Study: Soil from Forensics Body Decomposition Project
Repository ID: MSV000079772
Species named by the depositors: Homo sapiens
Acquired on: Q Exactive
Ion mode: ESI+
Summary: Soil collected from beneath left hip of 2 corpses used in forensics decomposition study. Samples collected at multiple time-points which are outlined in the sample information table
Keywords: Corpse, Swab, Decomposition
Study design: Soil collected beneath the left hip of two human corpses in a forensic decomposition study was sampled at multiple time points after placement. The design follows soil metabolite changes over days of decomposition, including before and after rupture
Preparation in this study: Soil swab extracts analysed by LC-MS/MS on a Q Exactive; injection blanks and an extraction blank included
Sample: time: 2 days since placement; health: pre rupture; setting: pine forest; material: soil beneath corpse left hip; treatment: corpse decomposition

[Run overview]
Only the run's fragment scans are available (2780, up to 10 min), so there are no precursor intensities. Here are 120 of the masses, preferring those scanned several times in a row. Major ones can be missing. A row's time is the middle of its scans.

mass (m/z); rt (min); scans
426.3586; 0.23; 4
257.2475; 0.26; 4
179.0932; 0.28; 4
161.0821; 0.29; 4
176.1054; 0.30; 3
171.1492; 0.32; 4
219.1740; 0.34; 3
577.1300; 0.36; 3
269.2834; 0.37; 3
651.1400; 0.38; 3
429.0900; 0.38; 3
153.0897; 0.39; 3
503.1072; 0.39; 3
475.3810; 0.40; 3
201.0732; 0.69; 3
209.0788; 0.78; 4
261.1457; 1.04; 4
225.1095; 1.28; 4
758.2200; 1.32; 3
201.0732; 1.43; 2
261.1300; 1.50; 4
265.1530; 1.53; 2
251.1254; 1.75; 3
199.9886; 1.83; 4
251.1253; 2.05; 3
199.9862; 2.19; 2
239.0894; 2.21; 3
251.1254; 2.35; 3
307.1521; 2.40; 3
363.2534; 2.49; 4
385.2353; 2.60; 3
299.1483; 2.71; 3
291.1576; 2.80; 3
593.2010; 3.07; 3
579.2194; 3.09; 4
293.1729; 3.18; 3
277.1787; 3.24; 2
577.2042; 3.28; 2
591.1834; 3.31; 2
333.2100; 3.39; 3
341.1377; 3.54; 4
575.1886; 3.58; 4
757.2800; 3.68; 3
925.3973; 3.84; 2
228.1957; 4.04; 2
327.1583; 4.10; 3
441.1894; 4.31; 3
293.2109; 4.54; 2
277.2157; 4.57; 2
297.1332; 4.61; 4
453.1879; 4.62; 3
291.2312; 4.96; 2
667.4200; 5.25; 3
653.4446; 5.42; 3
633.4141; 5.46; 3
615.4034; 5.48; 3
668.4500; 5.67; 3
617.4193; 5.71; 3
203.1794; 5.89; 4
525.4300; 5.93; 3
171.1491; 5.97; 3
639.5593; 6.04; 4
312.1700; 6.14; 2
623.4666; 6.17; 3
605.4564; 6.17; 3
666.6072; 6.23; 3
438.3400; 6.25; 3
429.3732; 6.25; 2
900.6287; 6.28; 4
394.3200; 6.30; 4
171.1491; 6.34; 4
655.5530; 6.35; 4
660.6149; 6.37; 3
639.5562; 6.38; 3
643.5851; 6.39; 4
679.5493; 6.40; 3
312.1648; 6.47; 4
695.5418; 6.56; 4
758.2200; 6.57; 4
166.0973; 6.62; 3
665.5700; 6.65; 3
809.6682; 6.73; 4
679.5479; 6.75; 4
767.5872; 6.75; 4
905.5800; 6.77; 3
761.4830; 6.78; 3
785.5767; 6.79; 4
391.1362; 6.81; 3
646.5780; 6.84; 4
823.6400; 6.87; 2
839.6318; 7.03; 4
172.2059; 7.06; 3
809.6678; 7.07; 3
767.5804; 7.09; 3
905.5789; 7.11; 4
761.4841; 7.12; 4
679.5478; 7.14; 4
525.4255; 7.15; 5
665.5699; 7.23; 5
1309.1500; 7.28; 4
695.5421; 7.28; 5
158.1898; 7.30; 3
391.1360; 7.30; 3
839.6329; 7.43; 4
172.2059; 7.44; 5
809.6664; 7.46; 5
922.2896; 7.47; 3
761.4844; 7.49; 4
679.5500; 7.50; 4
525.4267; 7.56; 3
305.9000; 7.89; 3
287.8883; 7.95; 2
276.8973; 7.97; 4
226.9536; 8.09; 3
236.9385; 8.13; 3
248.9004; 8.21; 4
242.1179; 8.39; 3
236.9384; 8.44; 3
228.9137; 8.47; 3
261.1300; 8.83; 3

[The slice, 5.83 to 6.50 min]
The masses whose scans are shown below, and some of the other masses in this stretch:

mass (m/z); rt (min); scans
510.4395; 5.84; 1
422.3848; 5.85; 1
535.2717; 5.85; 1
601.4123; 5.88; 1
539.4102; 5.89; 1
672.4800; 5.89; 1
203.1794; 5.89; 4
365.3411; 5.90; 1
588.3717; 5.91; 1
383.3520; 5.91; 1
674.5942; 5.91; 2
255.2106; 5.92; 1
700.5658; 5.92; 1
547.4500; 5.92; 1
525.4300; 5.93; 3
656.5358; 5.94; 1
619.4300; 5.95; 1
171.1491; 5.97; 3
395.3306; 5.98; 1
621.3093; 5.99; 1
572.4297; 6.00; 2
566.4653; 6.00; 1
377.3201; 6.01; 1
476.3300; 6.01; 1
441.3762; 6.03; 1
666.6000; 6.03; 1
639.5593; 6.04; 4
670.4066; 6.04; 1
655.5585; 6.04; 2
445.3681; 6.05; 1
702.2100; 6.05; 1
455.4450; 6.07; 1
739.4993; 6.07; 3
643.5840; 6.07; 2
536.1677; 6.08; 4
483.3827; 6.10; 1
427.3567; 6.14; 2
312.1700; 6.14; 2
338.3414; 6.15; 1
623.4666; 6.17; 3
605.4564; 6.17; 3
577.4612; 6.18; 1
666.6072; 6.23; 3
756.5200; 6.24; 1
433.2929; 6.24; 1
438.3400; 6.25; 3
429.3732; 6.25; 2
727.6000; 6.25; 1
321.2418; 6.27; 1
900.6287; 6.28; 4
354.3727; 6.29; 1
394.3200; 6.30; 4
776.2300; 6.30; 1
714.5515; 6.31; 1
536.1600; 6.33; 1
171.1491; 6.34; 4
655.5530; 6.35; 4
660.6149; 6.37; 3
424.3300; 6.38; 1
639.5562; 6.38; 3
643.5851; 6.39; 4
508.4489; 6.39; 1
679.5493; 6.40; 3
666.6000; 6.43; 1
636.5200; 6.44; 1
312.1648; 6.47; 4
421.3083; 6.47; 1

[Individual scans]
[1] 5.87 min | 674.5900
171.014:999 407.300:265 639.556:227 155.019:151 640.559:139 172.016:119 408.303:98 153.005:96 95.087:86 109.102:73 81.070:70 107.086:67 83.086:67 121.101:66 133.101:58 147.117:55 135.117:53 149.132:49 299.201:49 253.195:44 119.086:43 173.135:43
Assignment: Neutral losses: H2O + NH3 to 639.556. Formula candidates: C43H80NO2S+, score 0.61. If C43H80NO2S+: assigned product ions: 639.556 C43H75OS+, 407.300 C25H43O2S+, 299.201 C20H27O2+, 253.195 C19H25+, 149.132 C11H17+, 147.117 C11H15+, 135.117 C10H15+, 133.101 C10H13+, 121.101 C9H13+, 119.086 C9H11+, 109.102 C8H13+, 107.086 C8H11+, 83.086 C6H11+, 81.070 C6H9+.

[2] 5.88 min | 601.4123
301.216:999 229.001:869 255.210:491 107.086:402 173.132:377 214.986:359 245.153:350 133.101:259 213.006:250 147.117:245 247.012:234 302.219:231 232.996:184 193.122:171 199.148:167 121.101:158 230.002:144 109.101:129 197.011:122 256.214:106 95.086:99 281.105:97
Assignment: Fragments with one fitting formula: 173.132 C13H17+, 147.117 C11H15+, 133.101 C10H13+, 121.101 C9H13+, 109.101 C8H13+, 107.086 C8H11+, 95.086 C7H11+.

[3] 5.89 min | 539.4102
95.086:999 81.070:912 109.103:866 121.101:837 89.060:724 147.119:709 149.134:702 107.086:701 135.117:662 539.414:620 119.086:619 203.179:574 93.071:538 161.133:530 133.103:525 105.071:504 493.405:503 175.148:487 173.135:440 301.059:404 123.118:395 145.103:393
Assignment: Neutral losses: CH2O2 to 493.405. Fragments with one fitting formula: 161.133 C12H17+, 135.117 C10H15+, 121.101 C9H13+, 119.086 C9H11+, 107.086 C8H11+, 95.086 C7H11+, 89.060 C4H9O2+, 81.070 C6H9+.

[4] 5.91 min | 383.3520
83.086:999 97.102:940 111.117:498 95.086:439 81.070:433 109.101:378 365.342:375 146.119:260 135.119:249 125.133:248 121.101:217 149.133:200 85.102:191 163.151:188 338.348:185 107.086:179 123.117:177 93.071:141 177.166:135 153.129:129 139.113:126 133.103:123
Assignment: Ion formula C24H47O3+; adduct and structure open. A better scan would help confirm this. (p = 0.95).
Peak assignments:
m/z 365.342 C24H45O2+ (loss of H2O)
m/z 149.133 C11H17+
m/z 125.133 C9H17+
m/z 123.117 C9H15+
m/z 121.101 C9H13+
m/z 111.117 C8H15+
m/z 109.101 C8H13+
m/z 107.086 C8H11+
m/z 97.102 C7H13+
m/z 95.086 C7H11+
m/z 85.102 C6H13+
m/z 83.086 C6H11+
m/z 81.070 C6H9+

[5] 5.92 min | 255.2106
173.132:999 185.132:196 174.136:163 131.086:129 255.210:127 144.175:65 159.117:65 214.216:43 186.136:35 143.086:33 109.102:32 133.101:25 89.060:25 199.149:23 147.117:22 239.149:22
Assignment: Ion formula C19H27+; adduct and structure open. (p = 1.00).
Peak assignments:
m/z 255.210 C19H27+ (precursor)
m/z 185.132 C14H17+ (loss of C5H10)
m/z 173.132 C13H17+ (loss of C6H10)
m/z 159.117 C12H15+ (loss of C7H12)
m/z 131.086 C10H11+ (loss of C9H16)

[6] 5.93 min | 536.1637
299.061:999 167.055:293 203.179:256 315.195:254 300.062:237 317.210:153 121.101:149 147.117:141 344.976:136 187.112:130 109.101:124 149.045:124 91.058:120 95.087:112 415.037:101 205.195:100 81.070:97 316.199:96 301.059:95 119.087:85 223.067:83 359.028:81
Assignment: Reads as siloxane background ion. A better scan would help confirm this. (p = 0.93)

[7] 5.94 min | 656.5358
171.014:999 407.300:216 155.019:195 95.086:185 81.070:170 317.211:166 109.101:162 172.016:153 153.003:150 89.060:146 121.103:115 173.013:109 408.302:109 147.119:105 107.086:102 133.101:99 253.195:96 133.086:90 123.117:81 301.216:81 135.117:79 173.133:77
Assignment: Fragments with one fitting formula: 173.133 C13H17+, 135.117 C10H15+, 133.101 C10H13+, 123.117 C9H15+, 109.101 C8H13+, 107.086 C8H11+, 95.086 C7H11+, 89.060 C4H9O2+, 81.070 C6H9+.

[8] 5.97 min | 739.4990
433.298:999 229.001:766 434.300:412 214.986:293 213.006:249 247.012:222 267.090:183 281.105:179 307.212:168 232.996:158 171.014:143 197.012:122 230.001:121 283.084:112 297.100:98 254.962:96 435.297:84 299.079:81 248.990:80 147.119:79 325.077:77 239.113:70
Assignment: Formula candidates: C40H72N2O8P+, score 0.08.

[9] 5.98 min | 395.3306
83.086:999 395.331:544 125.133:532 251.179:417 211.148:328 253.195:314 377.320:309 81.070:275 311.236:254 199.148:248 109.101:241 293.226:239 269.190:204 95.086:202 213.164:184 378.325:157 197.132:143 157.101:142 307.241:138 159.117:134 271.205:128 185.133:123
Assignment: Ion formula C28H43O+; adduct and structure open. (p = 1.00). Class: Steroids and steroid derivatives.
Peak assignments:
m/z 395.331 C28H43O+ (precursor)
m/z 377.320 C28H41+ (loss of H2O)
m/z 311.236 C22H31O+ (loss of C6H12)
m/z 307.241 C23H31+ (loss of C5H12O)
m/z 293.226 C22H29+ (loss of C6H14O)
m/z 271.205 C19H27O+ (loss of C9H16)
m/z 269.190 C19H25O+ (loss of C9H18)
m/z 253.195 C19H25+ (loss of C9H18O)
m/z 251.179 C19H23+ (loss of C9H20O)
m/z 213.164 C16H21+ (loss of C12H22O)
m/z 211.148 C16H19+ (loss of C12H24O)
m/z 199.148 C15H19+ (loss of C13H24O)
m/z 197.132 C15H17+ (loss of C13H26O)
m/z 185.133 C14H17+
m/z 159.117 C12H15+
m/z 157.101 C12H13+
m/z 125.133 C9H17+
m/z 109.101 C8H13+
m/z 95.086 C7H11+
m/z 83.086 C6H11+
m/z 81.070 C6H9+

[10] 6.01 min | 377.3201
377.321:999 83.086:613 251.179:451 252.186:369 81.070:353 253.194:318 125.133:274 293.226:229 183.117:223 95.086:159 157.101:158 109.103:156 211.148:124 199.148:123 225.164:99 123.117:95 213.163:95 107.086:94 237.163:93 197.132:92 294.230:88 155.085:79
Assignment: Ion formula C28H41+; adduct and structure open. (p = 0.94). Class: Steroids and steroid derivatives.
Peak assignments:
m/z 377.321 C28H41+ (precursor)
m/z 293.226 C22H29+ (loss of C6H12)
m/z 251.179 C19H23+ (loss of C9H18)
m/z 237.163 C18H21+ (loss of C10H20)
m/z 225.164 C17H21+ (loss of C11H20)
m/z 213.163 C16H21+ (loss of C12H20)
m/z 211.148 C16H19+ (loss of C12H22)
m/z 199.148 C15H19+ (loss of C13H22)
m/z 197.132 C15H17+ (loss of C13H24)
m/z 183.117 C14H15+ (loss of C14H26)
m/z 157.101 C12H13+
m/z 155.085 C12H11+
m/z 125.133 C9H17+
m/z 123.117 C9H15+
m/z 107.086 C8H11+
m/z 95.086 C7H11+
m/z 83.086 C6H11+
m/z 81.070 C6H9+
Chance of each structure:
CC(C)C(C)C=CC(C)C1CCC2C3=CC=C4C=CCCC4(C)C3=CCC21C as [M+H]+ 10%
1alpha-hydroxyvitamin D2, C=C1C(=CC=C2CCCC3(C)C2CCC3C(C)C=CC(C)C(C)C)CC(O)CC1O as [M+H-2H2O]+ 3%
other 87%

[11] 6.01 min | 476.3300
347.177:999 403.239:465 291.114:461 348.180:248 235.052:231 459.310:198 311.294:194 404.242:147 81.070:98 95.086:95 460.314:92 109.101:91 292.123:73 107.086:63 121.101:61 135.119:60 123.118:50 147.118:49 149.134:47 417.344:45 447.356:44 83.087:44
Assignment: [M+NH4]+ of C28H43O3P; best candidate, uncertain: bis(2,4-ditert-butylphenyl) hydrogen phosphite, CC(C)(C)c1ccc(OP(O)Oc2ccc(C(C)(C)C)cc2C(C)(C)C)c(C(C)(C)C)c1. (p = 0.55). Class: Benzene and substituted derivatives.
Peak assignments:
m/z 403.239 C24H36O3P+ (loss of C4H11N)
m/z 347.177 C20H28O3P+ (loss of C8H19N)
m/z 291.114 C16H20O3P+ (loss of C12H27N)
m/z 235.052 C12H12O3P+
m/z 121.101 C9H13+
m/z 109.101 C8H13+
m/z 107.086 C8H11+
m/z 95.086 C7H11+
m/z 81.070 C6H9+
Chance of each structure for C28H43O3P [M+NH4]+:
bis(2,4-ditert-butylphenyl) hydrogen phosphite, CC(C)(C)c1ccc(OP(O)Oc2ccc(C(C)(C)C)cc2C(C)(C)C)c(C(C)(C)C)c1 55%
other 45%

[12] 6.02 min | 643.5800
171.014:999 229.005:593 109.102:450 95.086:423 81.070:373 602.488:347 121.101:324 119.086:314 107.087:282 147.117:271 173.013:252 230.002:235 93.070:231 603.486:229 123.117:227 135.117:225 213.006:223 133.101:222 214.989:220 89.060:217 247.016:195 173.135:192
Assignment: Fragments with one fitting formula: 147.117 C11H15+, 135.117 C10H15+, 133.101 C10H13+, 123.117 C9H15+, 121.101 C9H13+, 119.086 C9H11+, 109.102 C8H13+, 95.086 C7H11+, 93.070 C7H9+, 89.060 C4H9O2+, 81.070 C6H9+.

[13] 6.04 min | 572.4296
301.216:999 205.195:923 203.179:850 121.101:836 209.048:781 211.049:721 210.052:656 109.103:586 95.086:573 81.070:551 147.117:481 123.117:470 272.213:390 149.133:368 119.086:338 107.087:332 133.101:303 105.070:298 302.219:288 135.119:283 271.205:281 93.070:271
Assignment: Ion formula C35H58NO5+; adduct and structure open. (p = 0.98). Class: Prenol lipids.
Peak assignments:
m/z 301.216 C20H29O2+
m/z 272.213 C19H28O+•
m/z 271.205 C19H27O+
m/z 211.049 C9H9NO5+•
m/z 210.052 C10H10O5+•
m/z 209.048 C13H7NO2+•
m/z 205.195 C15H25+
m/z 203.179 C15H23+
m/z 149.133 C11H17+
m/z 147.117 C11H15+
m/z 133.101 C10H13+
m/z 123.117 C9H15+
m/z 121.101 C9H13+
m/z 119.086 C9H11+
m/z 105.070 C8H9+
m/z 95.086 C7H11+
m/z 93.070 C7H9+
m/z 81.070 C6H9+

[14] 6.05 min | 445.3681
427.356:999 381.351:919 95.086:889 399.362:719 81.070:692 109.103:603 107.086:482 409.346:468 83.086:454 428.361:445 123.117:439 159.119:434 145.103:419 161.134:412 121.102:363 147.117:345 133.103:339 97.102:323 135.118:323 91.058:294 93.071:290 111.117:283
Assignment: Ion formula C29H49O3+; adduct and structure open. (p = 1.00).
Peak assignments:
m/z 427.356 C29H47O2+ (loss of H2O)
m/z 409.346 C29H45O+ (loss of 2 H2O)
m/z 399.362 C28H47O+ (loss of CH2O2)
m/z 381.351 C28H45+ (loss of CH2O2 + H2O)
m/z 147.117 C11H15+
m/z 123.117 C9H15+
m/z 121.102 C9H13+
m/z 111.117 C8H15+
m/z 107.086 C8H11+
m/z 97.102 C7H13+
m/z 95.086 C7H11+
m/z 83.086 C6H11+
m/z 81.070 C6H9+

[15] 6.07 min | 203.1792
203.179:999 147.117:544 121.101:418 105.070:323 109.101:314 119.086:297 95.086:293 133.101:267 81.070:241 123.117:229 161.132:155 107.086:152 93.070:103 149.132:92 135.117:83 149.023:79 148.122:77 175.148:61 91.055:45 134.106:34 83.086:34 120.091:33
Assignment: Ion formula C15H23+; adduct and structure open. (p = 1.00).
Peak assignments:
m/z 203.179 C15H23+ (precursor)
m/z 175.148 C13H19+ (loss of C2H4)
m/z 161.132 C12H17+ (loss of C3H6)
m/z 149.132 C11H17+ (loss of C4H6)
m/z 147.117 C11H15+ (loss of C4H8)
m/z 135.117 C10H15+ (loss of C5H8)
m/z 133.101 C10H13+ (loss of C5H10)
m/z 123.117 C9H15+ (loss of C6H8)
m/z 121.101 C9H13+ (loss of C6H10)
m/z 119.086 C9H11+ (loss of C6H12)
m/z 109.101 C8H13+ (loss of C7H10)
m/z 107.086 C8H11+ (loss of C7H12)
m/z 105.070 C8H9+ (loss of C7H14)
m/z 95.086 C7H11+ (loss of C8H12)
m/z 93.070 C7H9+ (loss of C8H14)
m/z 91.055 C7H7+ (loss of C8H16)
m/z 83.086 C6H11+ (loss of C9H12)
m/z 81.070 C6H9+ (loss of C9H14)

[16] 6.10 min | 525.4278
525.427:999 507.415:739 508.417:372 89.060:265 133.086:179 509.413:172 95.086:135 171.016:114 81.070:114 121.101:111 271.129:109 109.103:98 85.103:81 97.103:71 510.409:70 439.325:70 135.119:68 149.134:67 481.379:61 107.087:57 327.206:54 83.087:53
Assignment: Fragments with one fitting formula: 133.086 C6H13O3+, 121.101 C9H13+, 95.086 C7H11+, 89.060 C4H9O2+, 81.070 C6H9+.

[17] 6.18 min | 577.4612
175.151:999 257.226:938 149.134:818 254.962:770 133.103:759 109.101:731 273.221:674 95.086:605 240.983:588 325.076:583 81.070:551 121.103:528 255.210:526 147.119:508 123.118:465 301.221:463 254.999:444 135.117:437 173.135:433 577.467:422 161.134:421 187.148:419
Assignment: Best ion formula, uncertain: C39H61O3+. Much of the strong signal is not assigned to this ion.

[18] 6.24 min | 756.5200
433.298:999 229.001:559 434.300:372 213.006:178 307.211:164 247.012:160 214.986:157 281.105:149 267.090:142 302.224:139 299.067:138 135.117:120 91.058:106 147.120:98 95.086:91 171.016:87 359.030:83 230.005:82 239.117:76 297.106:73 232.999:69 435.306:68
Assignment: Fragments with one fitting formula: 135.117 C10H15+, 95.086 C7H11+.

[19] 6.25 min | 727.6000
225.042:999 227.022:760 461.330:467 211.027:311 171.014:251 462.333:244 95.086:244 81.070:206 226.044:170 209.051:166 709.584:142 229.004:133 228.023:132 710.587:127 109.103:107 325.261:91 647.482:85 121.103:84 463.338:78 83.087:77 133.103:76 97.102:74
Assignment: Fragments with one fitting formula: 95.086 C7H11+, 81.070 C6H9+.

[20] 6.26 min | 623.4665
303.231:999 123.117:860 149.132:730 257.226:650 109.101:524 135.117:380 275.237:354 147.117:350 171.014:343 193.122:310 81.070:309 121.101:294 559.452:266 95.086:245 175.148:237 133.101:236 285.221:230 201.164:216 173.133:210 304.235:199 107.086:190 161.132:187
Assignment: Ion C40H63O5+, likely [M+H]+ of C40H62O5; structure open. (p = 0.90). Class: Prenol lipids.
Peak assignments:
m/z 559.452 C39H59O2+ (loss of CH2O2 + H2O)
m/z 303.231 C20H31O2+
m/z 285.221 C20H29O+
m/z 275.237 C19H31O+
m/z 257.226 C19H29+
m/z 201.164 C15H21+
m/z 193.122 C12H17O2+
m/z 175.148 C13H19+
m/z 173.133 C13H17+
m/z 161.132 C12H17+
m/z 149.132 C11H17+
m/z 147.117 C11H15+
m/z 135.117 C10H15+
m/z 133.101 C10H13+
m/z 123.117 C9H15+
m/z 121.101 C9H13+
m/z 109.101 C8H13+
m/z 107.086 C8H11+
m/z 95.086 C7H11+
m/z 81.070 C6H9+

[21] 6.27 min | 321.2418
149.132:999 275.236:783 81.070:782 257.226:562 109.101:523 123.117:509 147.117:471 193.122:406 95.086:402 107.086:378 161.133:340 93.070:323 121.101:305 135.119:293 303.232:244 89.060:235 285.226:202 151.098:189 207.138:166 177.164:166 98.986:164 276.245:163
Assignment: Ion formula C20H33O3+; adduct and structure open. (p = 1.00). Class: Prenol lipids.
Peak assignments:
m/z 303.232 C20H31O2+ (loss of H2O)
m/z 276.245 C19H32O+•
m/z 275.236 C19H31O+ (loss of CH2O2)
m/z 257.226 C19H29+ (loss of CH2O2 + H2O)
m/z 207.138 C13H19O2+ (loss of C7H14O)
m/z 193.122 C12H17O2+ (loss of C8H16O)
m/z 177.164 C13H21+ (loss of C7H12O3)
m/z 161.133 C12H17+ (loss of C8H16O3)
m/z 149.132 C11H17+ (loss of C9H16O3)
m/z 147.117 C11H15+ (loss of C9H18O3)
m/z 123.117 C9H15+ (loss of C11H18O3)
m/z 121.101 C9H13+
m/z 109.101 C8H13+
m/z 107.086 C8H11+
m/z 95.086 C7H11+
m/z 93.070 C7H9+
m/z 81.070 C6H9+

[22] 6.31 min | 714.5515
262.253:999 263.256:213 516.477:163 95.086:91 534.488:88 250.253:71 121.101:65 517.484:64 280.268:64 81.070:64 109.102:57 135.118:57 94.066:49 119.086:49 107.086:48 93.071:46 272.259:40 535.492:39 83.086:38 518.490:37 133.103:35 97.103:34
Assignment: Tentatively the lipid HexCer 34:2;O3 (C40H75NO9, [M+H]+). (p = 0.64).
Peak assignments:
m/z 534.488 C34H64NO3+ (loss of C6H12O6)
m/z 517.484 C31H65O5+ (loss of C9H11NO4)
m/z 516.477 C34H62NO2+ (loss of C6H14O7)
m/z 272.259 C16H34NO2+
m/z 262.253 C18H32N+
m/z 250.253 C17H32N+
m/z 121.101 C9H13+
m/z 119.086 C9H11+
m/z 109.102 C8H13+
m/z 107.086 C8H11+
m/z 95.086 C7H11+
m/z 94.066 C6H8N+
m/z 81.070 C6H9+

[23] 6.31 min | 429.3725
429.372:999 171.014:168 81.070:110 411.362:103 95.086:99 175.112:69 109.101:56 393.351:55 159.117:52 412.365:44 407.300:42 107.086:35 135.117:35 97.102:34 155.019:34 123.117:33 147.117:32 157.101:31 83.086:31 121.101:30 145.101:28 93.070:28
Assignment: Ion C29H49O2+, likely [M+H]+ of C29H48O2; structure open. (p = 0.81). Class: Steroids and steroid derivatives.
Peak assignments:
m/z 429.372 C29H49O2+ (precursor)
m/z 411.362 C29H47O+ (loss of H2O)
m/z 393.351 C29H45+ (loss of 2 H2O)
m/z 175.112 C12H15O+
m/z 159.117 C12H15+
m/z 157.101 C12H13+
m/z 147.117 C11H15+
m/z 145.101 C11H13+
m/z 135.117 C10H15+
m/z 123.117 C9H15+
m/z 121.101 C9H13+
m/z 109.101 C8H13+
m/z 107.086 C8H11+
m/z 97.102 C7H13+
m/z 95.086 C7H11+
m/z 93.070 C7H9+
m/z 83.086 C6H11+
m/z 81.070 C6H9+
Chance of each structure for C29H48O2 [M+H]+:
6alpha-hydroxystigmast-4-en-3-one, CCC(CCC(C)C1CCC2C3CC(O)C4=CC(=O)CCC4(C)C3CCC12C)C(C)C 35%
CCC(CCC(C)C1CCC2C3C(=O)C=C4CC(O)CCC4(C)C3CCC12C)C(C)C 15%
other 50%

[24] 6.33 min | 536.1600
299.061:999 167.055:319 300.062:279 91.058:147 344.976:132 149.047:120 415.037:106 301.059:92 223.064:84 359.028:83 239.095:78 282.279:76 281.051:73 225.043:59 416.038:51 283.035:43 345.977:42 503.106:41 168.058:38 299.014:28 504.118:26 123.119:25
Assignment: Reads as siloxane background ion. (p = 0.95)

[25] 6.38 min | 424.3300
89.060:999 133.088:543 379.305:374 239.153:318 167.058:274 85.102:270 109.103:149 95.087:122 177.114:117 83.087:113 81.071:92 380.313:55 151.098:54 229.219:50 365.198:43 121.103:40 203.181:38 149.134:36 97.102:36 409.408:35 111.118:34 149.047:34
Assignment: Fragments with one fitting formula: 89.060 C4H9O2+, 85.102 C6H13+.

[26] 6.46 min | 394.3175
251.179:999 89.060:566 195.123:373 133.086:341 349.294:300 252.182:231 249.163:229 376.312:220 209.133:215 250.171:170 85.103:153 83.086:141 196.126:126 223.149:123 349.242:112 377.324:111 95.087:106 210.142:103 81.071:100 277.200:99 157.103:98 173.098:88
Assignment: Best ion formula, uncertain: C20H44NO6+. A better scan would help confirm this.

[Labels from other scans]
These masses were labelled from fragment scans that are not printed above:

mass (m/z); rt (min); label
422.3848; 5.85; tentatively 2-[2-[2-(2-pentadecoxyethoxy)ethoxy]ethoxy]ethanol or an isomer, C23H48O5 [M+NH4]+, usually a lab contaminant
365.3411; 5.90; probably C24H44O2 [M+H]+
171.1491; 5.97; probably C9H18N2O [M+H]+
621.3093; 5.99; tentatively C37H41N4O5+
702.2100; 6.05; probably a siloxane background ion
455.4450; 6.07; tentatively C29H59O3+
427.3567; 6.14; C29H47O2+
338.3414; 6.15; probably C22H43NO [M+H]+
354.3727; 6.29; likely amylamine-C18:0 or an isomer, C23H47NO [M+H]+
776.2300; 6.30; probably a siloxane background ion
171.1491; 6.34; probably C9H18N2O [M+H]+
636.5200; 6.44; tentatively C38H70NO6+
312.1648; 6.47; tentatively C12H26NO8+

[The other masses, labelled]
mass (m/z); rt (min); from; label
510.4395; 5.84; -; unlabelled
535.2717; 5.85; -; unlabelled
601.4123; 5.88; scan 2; unlabelled
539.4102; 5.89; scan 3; unlabelled
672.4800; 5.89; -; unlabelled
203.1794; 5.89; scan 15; C15H23+
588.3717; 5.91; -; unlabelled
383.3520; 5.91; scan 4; probably C24H47O3+
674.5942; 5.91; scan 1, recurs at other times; unlabelled (perhaps background, or a peak's tail)
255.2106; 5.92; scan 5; C19H27+
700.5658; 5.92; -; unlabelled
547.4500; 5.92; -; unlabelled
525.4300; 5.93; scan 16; unlabelled
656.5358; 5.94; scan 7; unlabelled
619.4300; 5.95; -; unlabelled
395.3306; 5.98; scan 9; C28H43O+
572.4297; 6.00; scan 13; C35H58NO5+
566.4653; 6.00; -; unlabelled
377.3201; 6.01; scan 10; C28H41+
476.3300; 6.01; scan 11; tentatively bis(2,4-ditert-butylphenyl) hydrogen phosphite, C28H43O3P [M+NH4]+, usually a lab contaminant
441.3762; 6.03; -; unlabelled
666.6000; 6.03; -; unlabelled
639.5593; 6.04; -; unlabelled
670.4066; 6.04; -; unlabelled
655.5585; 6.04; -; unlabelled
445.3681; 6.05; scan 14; C29H49O3+
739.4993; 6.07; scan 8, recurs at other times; unlabelled (perhaps background, or a peak's tail)
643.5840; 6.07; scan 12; unlabelled
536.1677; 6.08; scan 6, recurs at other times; probably a siloxane background ion (perhaps background, or a peak's tail)
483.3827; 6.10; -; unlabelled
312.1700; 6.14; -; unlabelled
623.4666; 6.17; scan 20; probably C40H62O5 [M+H]+
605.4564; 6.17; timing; probably [M+H-H2O]+ of the molecule that gives 623.4666 (C40H62O5)
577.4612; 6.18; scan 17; tentatively C39H61O3+ (the spectrum may be mixed)
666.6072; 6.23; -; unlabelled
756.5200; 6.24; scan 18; unlabelled
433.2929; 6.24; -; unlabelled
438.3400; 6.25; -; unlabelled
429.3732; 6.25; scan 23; probably C29H48O2 [M+H]+
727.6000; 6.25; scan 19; unlabelled
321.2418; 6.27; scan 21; C20H33O3+
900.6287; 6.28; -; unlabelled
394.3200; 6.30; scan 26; tentatively C20H44NO6+
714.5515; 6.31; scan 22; tentatively HexCer 34:2;O3, C40H75NO9 [M+H]+
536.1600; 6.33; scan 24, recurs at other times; probably a siloxane background ion (perhaps background, or a peak's tail)
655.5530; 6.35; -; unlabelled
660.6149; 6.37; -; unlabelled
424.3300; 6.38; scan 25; unlabelled
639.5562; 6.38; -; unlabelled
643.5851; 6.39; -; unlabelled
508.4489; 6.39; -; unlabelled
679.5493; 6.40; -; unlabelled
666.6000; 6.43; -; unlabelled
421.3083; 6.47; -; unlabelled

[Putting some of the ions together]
- At 6.17 min, 2 masses probably come from one molecule, C40H62O5: 623.4666 [M+H]+ and 605.4564 [M+H-H2O]+.